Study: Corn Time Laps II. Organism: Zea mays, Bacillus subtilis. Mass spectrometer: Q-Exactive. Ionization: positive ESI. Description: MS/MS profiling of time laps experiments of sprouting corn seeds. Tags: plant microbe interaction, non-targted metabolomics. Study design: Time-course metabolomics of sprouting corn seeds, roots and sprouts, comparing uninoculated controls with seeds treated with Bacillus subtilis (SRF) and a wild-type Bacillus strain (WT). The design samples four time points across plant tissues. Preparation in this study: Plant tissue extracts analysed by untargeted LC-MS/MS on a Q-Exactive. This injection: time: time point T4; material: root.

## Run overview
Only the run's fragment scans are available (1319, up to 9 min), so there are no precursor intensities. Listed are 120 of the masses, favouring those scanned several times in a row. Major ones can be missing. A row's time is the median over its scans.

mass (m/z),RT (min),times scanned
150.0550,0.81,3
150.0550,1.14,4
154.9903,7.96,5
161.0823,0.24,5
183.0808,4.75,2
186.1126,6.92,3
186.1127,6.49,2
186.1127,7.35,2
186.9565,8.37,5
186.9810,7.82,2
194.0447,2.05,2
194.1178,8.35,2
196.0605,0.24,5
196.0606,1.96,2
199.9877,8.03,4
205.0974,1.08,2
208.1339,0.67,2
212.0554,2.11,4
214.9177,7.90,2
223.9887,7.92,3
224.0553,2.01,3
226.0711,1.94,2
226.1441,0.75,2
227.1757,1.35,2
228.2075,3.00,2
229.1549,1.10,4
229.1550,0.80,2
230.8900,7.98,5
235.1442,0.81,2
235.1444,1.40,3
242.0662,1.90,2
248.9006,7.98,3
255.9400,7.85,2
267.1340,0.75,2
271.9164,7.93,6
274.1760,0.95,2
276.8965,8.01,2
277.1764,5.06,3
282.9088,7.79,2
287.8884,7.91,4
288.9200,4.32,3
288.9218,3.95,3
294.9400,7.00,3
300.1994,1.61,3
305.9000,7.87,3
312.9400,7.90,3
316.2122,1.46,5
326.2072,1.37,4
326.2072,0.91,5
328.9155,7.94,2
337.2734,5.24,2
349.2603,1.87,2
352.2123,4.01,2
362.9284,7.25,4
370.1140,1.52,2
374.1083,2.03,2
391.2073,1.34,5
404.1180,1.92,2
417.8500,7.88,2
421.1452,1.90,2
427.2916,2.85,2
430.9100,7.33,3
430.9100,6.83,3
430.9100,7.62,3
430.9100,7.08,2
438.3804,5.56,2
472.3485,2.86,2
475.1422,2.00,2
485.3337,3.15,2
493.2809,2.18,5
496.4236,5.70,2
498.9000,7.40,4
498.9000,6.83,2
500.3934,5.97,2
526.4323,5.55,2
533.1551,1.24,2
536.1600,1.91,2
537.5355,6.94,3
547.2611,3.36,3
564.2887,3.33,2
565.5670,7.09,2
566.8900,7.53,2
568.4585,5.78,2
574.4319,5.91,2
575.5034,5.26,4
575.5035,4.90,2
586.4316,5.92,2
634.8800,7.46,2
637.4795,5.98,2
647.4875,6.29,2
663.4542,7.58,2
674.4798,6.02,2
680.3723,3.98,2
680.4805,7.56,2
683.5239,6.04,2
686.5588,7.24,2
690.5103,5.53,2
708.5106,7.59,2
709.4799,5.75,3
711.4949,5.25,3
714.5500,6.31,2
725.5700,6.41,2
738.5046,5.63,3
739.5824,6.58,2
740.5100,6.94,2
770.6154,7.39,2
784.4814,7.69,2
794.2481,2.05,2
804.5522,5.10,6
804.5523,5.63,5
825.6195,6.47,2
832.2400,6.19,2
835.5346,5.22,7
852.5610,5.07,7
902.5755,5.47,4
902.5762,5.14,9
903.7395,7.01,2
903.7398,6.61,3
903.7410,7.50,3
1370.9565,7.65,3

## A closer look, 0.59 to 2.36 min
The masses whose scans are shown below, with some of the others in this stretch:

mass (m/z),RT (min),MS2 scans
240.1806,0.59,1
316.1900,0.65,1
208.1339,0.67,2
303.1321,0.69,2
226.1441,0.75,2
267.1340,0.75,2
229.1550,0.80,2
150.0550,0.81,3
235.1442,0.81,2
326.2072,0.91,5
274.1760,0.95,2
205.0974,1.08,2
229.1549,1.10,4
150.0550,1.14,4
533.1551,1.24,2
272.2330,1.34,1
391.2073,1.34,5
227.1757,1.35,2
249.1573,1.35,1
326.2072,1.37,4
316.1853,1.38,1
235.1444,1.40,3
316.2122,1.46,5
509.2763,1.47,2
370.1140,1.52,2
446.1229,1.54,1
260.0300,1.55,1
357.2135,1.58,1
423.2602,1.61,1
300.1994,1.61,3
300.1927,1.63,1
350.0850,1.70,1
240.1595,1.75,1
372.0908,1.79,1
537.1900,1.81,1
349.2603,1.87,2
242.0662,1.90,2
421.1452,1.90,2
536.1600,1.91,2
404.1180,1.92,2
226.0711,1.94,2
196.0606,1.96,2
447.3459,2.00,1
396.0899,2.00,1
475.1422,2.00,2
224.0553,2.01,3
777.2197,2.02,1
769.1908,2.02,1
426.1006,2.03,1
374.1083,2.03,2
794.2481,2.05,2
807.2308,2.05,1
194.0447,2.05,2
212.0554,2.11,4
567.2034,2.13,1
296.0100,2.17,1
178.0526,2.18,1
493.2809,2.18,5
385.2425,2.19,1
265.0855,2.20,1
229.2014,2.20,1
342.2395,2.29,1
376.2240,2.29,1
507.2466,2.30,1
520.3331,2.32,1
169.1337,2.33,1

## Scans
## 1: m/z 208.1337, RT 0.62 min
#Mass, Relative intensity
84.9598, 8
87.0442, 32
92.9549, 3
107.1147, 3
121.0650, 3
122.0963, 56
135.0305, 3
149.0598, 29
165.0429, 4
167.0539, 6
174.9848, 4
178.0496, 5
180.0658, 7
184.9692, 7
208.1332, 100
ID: Composition C12H18NO2+; not identified further. This scan alone may not settle the call.
Fragment ions:
  87.0442 = C4H7O2+
  121.0650 = C8H9O+
  122.0963 = C8H12N+
  149.0598 = C9H9O2+
  208.1332 = C12H18NO2+ precursor

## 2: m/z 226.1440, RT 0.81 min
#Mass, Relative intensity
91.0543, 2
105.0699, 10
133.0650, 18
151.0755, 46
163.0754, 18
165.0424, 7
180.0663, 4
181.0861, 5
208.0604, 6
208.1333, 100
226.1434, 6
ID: Likely formula C12H19NO3 ([M+H]+, ion C12H20NO3+).
Fragment ions:
  105.0699 = C8H9+
  133.0650 = C9H9O+
  151.0755 = C9H11O2+
  163.0754 = C10H11O2+
  181.0861 = C10H13O3+
  208.1333 = C12H18NO2+
  226.1434 = C12H20NO3+ precursor

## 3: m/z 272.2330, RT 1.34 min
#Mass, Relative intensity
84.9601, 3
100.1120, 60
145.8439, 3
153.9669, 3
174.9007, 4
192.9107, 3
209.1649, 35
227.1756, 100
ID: Candidate ion formulas, none certain: C14H30N3O2+, score 0.54. If right, neutral C14H29N3O2, [M+H]+. If C14H30N3O2+: fragment formulas: 227.1756 C12H23N2O2+, 209.1649 C12H21N2O+, 100.1120 C6H14N+. Losses from the precursor: C2H7N to 227.1756.

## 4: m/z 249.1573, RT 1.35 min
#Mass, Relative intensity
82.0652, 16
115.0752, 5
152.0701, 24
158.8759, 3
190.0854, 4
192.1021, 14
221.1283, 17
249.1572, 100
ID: [M+Na]+ of C12H22N2O2; best candidate, uncertain: 1,8-diazacyclotetradecane-2,7-dione, O=C1CCCCC(=O)NCCCCCCN1. Another ion of the same compound would help confirm this.
Fragment ions:
  82.0652 = C5H8N+
  115.0752 = C6H11O2+
  152.0701 = C8H10NO2+
  249.1572 = C12H22N2NaO2+ precursor

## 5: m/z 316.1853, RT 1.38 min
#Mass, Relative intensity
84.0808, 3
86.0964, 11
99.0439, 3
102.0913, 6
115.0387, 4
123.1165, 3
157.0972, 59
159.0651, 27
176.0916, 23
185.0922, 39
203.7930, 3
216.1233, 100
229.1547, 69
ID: Likely formula C14H25N3O5 ([M+H]+, ion C14H26N3O5+).
Structure candidates for C14H25N3O5 [M+H]+, most likely first:
  Ser-Pro-Ile, CCC(C)C(NC(=O)C1CCCN1C(=O)C(N)CO)C(=O)O 0.18
  Ser-Pro-Leu, CC(C)CC(NC(=O)C1CCCN1C(=O)C(N)CO)C(=O)O 0.06
  other 0.76
Fragment ions:
  86.0964 = C5H12N+
  102.0913 = C5H12NO+
  115.0387 = C5H7O3+
  157.0972 = C7H13N2O2+
  159.0651 = C7H11O4+
  176.0916 = C7H14NO4+
  185.0922 = C8H13N2O3+
  216.1233 = C10H18NO4+
  229.1547 = C11H21N2O3+

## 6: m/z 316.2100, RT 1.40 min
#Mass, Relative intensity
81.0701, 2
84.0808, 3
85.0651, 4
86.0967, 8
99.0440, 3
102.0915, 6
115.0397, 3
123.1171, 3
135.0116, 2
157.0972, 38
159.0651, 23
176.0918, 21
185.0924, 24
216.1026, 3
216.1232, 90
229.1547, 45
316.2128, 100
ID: Low-mass fragments fit 102.0915 C5H12NO+, 86.0967 C5H12N+.

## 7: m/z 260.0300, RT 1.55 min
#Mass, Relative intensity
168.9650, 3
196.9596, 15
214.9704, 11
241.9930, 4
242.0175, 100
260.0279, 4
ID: Ion formula probably C10H15BrNO2+.
Fragment ions:
  196.9596 = C8H6BrO+
  214.9704 = C8H8BrO2+
  242.0175 = C10H13BrNO+
  260.0279 = C10H15BrNO2+ precursor

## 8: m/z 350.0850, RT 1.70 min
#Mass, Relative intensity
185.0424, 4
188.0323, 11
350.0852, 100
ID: Likely formula C14H17NO8 ([M+Na]+, ion C14H17NNaO8+).
Structure candidates for C14H17NO8 [M+Na]+, most likely first:
  HBOA + O-Hex, O=C1Nc2ccccc2OC1OC1OC(CO)C(O)C(O)C1O 0.34
  O=C1Oc2ccccc2NC1OC1OC(CO)C(O)C(O)C1O 0.05
  other 0.61
Fragment ions:
  185.0424 = C6H10NaO5+
  188.0323 = C8H7NNaO3+
  350.0852 = C14H17NNaO8+ precursor

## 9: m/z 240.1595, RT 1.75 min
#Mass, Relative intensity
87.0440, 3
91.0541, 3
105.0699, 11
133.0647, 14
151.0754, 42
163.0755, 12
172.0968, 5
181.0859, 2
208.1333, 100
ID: Likely formula C13H21NO3 ([M+H]+, ion C13H22NO3+).
Fragment ions:
  105.0699 = C8H9+
  151.0754 = C9H11O2+
  163.0755 = C10H11O2+
  172.0968 = C8H14NO3+
  208.1333 = C12H18NO2+

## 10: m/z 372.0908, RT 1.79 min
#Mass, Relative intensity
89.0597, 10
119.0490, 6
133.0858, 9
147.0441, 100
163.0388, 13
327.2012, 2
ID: Ion formula probably C15H18NO10+.
Fragment ions:
  89.0597 = C4H9O2+
  119.0490 = C8H7O+
  133.0858 = C6H13O3+
  147.0441 = C9H7O2+
  163.0388 = C9H7O3+

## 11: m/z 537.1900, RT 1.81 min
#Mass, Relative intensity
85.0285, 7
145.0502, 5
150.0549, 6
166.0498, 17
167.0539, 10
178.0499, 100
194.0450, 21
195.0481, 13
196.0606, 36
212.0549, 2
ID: Likely formula C21H29NO14 ([M+NH4]+, ion C21H33N2O14+).
Fragment ions:
  85.0285 = C4H5O2+
  145.0502 = C6H9O4+
  150.0549 = C8H8NO2+
  166.0498 = C8H8NO3+
  178.0499 = C9H8NO3+
  194.0450 = C9H8NO4+
  196.0606 = C9H10NO4+

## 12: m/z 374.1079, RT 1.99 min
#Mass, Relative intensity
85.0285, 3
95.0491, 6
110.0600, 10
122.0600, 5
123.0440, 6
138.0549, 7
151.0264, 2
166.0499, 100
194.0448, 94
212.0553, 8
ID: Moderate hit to DIMBOA + O-Hex, C1(O)C(OC2Oc3cc(OC)ccc3N(O)C2=O)OC(CO)C(O)C1O; C15H19NO10 as [M+H]+. The formula is firmer than the structure.
Fragment ions:
  85.0285 = C4H5O2+
  95.0491 = C6H7O+
  110.0600 = C6H8NO+
  122.0600 = C7H8NO+
  138.0549 = C7H8NO2+
  166.0499 = C8H8NO3+
  194.0448 = C9H8NO4+
  212.0553 = C9H10NO5+

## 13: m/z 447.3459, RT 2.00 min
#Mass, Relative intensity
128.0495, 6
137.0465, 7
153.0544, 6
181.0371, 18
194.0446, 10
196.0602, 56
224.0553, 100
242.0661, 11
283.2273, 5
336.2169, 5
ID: Low-mass fragments fit 153.0544 C8H9O3+, 128.0495 C9H6N+.

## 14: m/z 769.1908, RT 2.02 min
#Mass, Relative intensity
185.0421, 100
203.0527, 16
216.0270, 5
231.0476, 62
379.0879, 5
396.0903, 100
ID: Appears at about the same time as scan 12, and the two masses fit one molecule, C15H19NO10, as [M+H]+ there and [2M+Na]+ here. The ion is then C30H38N2NaO20+.
Fragment ions:
  185.0421 = C6H10NaO5+
  203.0527 = C6H12NaO6+
  216.0270 = C9H7NNaO4+
  231.0476 = C7H12NaO7+
  396.0903 = C15H19NNaO10+

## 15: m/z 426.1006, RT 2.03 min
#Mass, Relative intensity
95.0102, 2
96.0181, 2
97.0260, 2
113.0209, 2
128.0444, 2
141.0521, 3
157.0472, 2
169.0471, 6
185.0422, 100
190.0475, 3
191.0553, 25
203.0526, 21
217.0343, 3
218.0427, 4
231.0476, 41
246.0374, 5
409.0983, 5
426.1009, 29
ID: Likely formula C16H21NO11 ([M+Na]+, ion C16H21NNaO11+). Class: Organooxygen compounds.
Structure candidates for C16H21NO11 [M+Na]+, most likely first:
  COc1ccc2c(c1OC)OC(OC1OC(CO)C(O)C(O)C1O)C(=O)N2O 0.46
  COc1ccc2c(c1)OC(O)(C1(O)C(O)OC(CO)C(O)C1O)C(=O)N2OC 0.05
  COc1cc2c(cc1OC)N(O)C(=O)C(OC1OC(CO)C(O)C(O)C1O)O2 (in silico) 0.04
  COc1c(CO)ccc2c1OC(OC1OC(CO)C(O)C(O)C1O)C(=O)N2O 0.04
  other 0.41
Fragment ions:
  169.0471 = C6H10NaO4+
  185.0422 = C6H10NaO5+
  191.0553 = C7H11O6+
  203.0526 = C6H12NaO6+
  231.0476 = C7H12NaO7+
  246.0374 = C10H9NNaO5+
  426.1009 = C16H21NNaO11+ precursor

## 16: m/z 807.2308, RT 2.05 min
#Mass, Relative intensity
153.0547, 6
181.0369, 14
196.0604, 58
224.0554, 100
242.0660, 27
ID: Composition C32H43N2O22+; not identified further. Class: Organooxygen compounds.
Fragment ions:
  153.0547 = C8H9O3+
  181.0369 = C8H7NO4+•
  196.0604 = C9H10NO4+
  224.0554 = C10H10NO5+
  242.0660 = C10H12NO6+

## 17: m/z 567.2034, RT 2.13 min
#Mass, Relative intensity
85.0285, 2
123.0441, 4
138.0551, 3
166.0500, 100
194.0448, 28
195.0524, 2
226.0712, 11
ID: Likely formula C22H31NO15 ([M+NH4]+, ion C22H35N2O15+). Class: Benzoxazines.
Structure candidates for C22H31NO15 [M+NH4]+, most likely first:
  COc1ccc2c(c1)OC(OC1OC(CO)C(O)C(OC3OC(CO)C(O)C(O)C3O)C1O)C(=O)N2OC (in silico) 0.07
  COc1ccc2c(c1)OC(OC1OC(COC3OC(CO)C(O)C(O)C3O)C(O)C(O)C1O)C(=O)N2OC (in silico) 0.05
  COc1ccc2c(c1)OC(OC1OC(CO)C(OC3OC(CO)C(O)C(O)C3O)C(O)C1O)C(=O)N2OC (in silico) 0.04
  other 0.84
Fragment ions:
  123.0441 = C7H7O2+
  166.0500 = C8H8NO3+
  194.0448 = C9H8NO4+
  226.0712 = C10H12NO5+

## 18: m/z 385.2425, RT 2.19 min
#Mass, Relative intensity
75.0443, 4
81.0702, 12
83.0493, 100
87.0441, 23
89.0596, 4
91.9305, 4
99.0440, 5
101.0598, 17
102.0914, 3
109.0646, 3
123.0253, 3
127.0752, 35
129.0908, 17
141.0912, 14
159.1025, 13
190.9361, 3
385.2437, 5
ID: Likely formula C17H36O9 ([M+H]+, ion C17H37O9+).
Fragment ions:
  81.0702 = C6H9+
  83.0493 = C5H7O+
  87.0441 = C4H7O2+
  89.0596 = C4H9O2+
  99.0440 = C5H7O2+
  101.0598 = C5H9O2+
  127.0752 = C7H11O2+
  129.0908 = C7H13O2+
  141.0912 = C8H13O2+
  159.1025 = C8H15O3+
  385.2437 = C17H37O9+ precursor

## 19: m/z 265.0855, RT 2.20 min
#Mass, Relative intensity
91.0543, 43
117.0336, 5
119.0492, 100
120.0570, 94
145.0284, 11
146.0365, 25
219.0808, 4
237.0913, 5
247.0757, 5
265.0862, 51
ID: Composition C17H13O3+; not identified further.
Fragment ions:
  91.0543 = C7H7+
  117.0336 = C8H5O+
  119.0492 = C8H7O+
  120.0570 = C8H8O+•
  145.0284 = C9H5O2+
  146.0365 = C9H6O2+•
  219.0808 = C16H11O+
  237.0913 = C16H13O2+
  247.0757 = C17H11O2+
  265.0862 = C17H13O3+ precursor

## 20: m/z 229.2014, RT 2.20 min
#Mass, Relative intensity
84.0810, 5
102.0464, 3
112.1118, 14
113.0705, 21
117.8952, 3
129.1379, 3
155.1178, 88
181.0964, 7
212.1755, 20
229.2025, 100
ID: Likely formula C11H24N4O ([M+H]+, ion C11H25N4O+).
Structure candidates for C11H24N4O [M+H]+, most likely first:
  NCCCNCCCCN1CCCNC1=O (in silico) 0.15
  N-(3-aminopropyl)-N'-(3-isocyanatopropyl)butane-1,4-diamine, NCCCNCCCCNCCCN=C=O 0.03
  other 0.82
Fragment ions:
  84.0810 = C5H10N+
  112.1118 = C7H14N+
  113.0705 = C5H9N2O+
  155.1178 = C8H15N2O+
  212.1755 = C11H22N3O+
  229.2025 = C11H25N4O+ precursor

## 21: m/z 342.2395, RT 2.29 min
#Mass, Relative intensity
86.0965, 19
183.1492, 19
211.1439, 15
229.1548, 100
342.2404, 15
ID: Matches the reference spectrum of diprotin A. Formula C17H31N3O4, ion [M+H]+, structure C1CCC(C(=O)NC(C(=O)O)C(C)CC)N1C(=O)C(N)C(C)CC. Isomers are not excluded.
Fragment ions:
  86.0965 = C5H12N+
  183.1492 = C10H19N2O+
  211.1439 = C11H19N2O2+
  229.1548 = C11H21N2O3+
  342.2404 = C17H32N3O4+ precursor

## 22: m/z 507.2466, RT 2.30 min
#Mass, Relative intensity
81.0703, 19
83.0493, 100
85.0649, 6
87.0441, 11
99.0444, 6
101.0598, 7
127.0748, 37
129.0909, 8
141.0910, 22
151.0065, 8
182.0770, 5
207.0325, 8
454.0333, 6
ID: Low-mass fragments fit 141.0910 C8H13O2+, 129.0909 C7H13O2+, 101.0598 C5H9O2+, 99.0444 C5H7O2+, 87.0441 C4H7O2+, 85.0649 C5H9O+, 83.0493 C5H7O+, 81.0703 C6H9+.

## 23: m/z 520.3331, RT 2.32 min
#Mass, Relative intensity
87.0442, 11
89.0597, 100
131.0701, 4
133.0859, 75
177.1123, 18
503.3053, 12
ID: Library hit: undecaethylene glycol; C22H46O12; [M+NH4]+; OCCOCCOCCOCCOCCOCCOCCOCCOCCOCCOCCO. Regioisomers cannot be ruled out by MS2. Compound class: Organic oxygen compounds / Organooxygen compounds.
Fragment ions:
  87.0442 = C4H7O2+
  89.0597 = C4H9O2+
  131.0701 = C6H11O3+
  133.0859 = C6H13O3+
  177.1123 = C8H17O4+
  503.3053 = C22H47O12+

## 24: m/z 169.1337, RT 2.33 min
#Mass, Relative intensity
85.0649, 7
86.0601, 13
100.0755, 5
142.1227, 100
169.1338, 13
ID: Composition C9H17N2O+; not identified further.
Fragment ions:
  85.0649 = C5H9O+
  86.0601 = C4H8NO+
  100.0755 = C5H10NO+
  142.1227 = C8H16NO+
  169.1338 = C9H17N2O+ precursor

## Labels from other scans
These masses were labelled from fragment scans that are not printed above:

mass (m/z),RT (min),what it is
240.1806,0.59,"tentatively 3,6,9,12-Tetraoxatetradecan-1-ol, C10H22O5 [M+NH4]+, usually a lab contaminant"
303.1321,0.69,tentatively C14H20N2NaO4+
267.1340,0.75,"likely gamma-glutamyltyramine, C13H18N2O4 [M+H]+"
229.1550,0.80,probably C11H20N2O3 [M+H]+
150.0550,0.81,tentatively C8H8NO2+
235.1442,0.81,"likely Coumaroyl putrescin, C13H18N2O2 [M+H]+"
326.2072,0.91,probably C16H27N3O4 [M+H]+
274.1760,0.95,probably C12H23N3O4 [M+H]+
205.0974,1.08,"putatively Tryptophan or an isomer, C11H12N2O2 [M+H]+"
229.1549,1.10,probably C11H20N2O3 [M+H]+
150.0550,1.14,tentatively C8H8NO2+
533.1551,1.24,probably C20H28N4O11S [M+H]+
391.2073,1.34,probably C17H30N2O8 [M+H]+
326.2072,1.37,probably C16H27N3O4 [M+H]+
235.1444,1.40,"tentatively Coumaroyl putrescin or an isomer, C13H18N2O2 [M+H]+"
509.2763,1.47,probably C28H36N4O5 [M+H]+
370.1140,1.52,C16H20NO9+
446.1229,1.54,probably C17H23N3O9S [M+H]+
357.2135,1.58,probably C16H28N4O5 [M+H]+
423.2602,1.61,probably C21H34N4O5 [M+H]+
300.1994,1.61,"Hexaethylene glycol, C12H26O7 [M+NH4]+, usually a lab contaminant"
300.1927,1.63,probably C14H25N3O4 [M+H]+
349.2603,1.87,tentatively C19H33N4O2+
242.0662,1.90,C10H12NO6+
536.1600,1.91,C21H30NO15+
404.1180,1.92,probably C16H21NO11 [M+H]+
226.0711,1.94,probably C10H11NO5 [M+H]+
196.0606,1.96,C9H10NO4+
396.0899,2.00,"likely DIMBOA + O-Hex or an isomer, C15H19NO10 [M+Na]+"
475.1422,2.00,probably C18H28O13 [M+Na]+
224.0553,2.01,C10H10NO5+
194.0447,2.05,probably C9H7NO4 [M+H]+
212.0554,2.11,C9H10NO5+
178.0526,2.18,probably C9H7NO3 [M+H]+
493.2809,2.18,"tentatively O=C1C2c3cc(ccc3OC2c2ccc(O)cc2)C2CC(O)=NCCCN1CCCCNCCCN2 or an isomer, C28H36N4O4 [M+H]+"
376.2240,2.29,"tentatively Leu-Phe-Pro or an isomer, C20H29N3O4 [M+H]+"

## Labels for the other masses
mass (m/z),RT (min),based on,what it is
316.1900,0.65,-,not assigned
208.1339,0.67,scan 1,probably C12H18NO2+
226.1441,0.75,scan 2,probably C12H19NO3 [M+H]+
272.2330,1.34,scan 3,not assigned
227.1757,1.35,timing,"probably [M+H]+ of the molecule that gives 249.1573 (tentatively 1,8-diazacyclotetradecane-2,7-dione), usually a lab contaminant"
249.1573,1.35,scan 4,"tentatively 1,8-diazacyclotetradecane-2,7-dione, C12H22N2O2 [M+Na]+, usually a lab contaminant"
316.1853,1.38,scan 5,probably C14H25N3O5 [M+H]+
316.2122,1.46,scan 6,not assigned
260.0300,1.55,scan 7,tentatively C10H15BrNO2+
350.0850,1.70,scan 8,probably C14H17NO8 [M+Na]+
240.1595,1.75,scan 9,probably C13H21NO3 [M+H]+
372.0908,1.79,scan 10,tentatively C15H18NO10+
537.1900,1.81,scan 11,probably C21H29NO14 [M+NH4]+
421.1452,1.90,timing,probably [M+NH4]+ of the molecule that gives 404.1180 (C16H21NO11)
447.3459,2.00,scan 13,not assigned
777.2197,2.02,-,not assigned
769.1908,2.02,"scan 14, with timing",probably [2M+Na]+ of the molecule that gives 396.0899 (likely DIMBOA + O-Hex or an isomer)
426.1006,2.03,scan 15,probably C16H21NO11 [M+Na]+
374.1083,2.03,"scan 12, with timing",probably [M+H]+ of the molecule that gives 396.0899 (likely DIMBOA + O-Hex or an isomer)
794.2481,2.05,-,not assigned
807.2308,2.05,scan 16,C32H43N2O22+
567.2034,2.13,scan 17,probably C22H31NO15 [M+NH4]+
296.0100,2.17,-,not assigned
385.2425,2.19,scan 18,probably C17H36O9 [M+H]+
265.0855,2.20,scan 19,C17H13O3+
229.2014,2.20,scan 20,probably C11H24N4O [M+H]+
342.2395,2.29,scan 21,"putatively diprotin A or an isomer, C17H31N3O4 [M+H]+"
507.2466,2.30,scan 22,not assigned
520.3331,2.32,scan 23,"putatively undecaethylene glycol, C22H46O12 [M+NH4]+, usually a lab contaminant"
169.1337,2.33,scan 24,C9H17N2O+

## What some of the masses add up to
- At 1.35 min, 2 masses probably come from one molecule, tentatively 1,8-diazacyclotetradecane-2,7-dione (C12H22N2O2), usually a lab contaminant: 249.1573 [M+Na]+ and 227.1757 [M+H]+.
- At 1.92 min, 2 masses probably come from one molecule, C16H21NO11: 404.1180 [M+H]+ and 421.1452 [M+NH4]+.
- At 2.00 min, 3 masses probably come from one molecule, likely DIMBOA + O-Hex or an isomer (C15H19NO10): 396.0899 [M+Na]+, 374.1083 [M+H]+ and 769.1908 [2M+Na]+.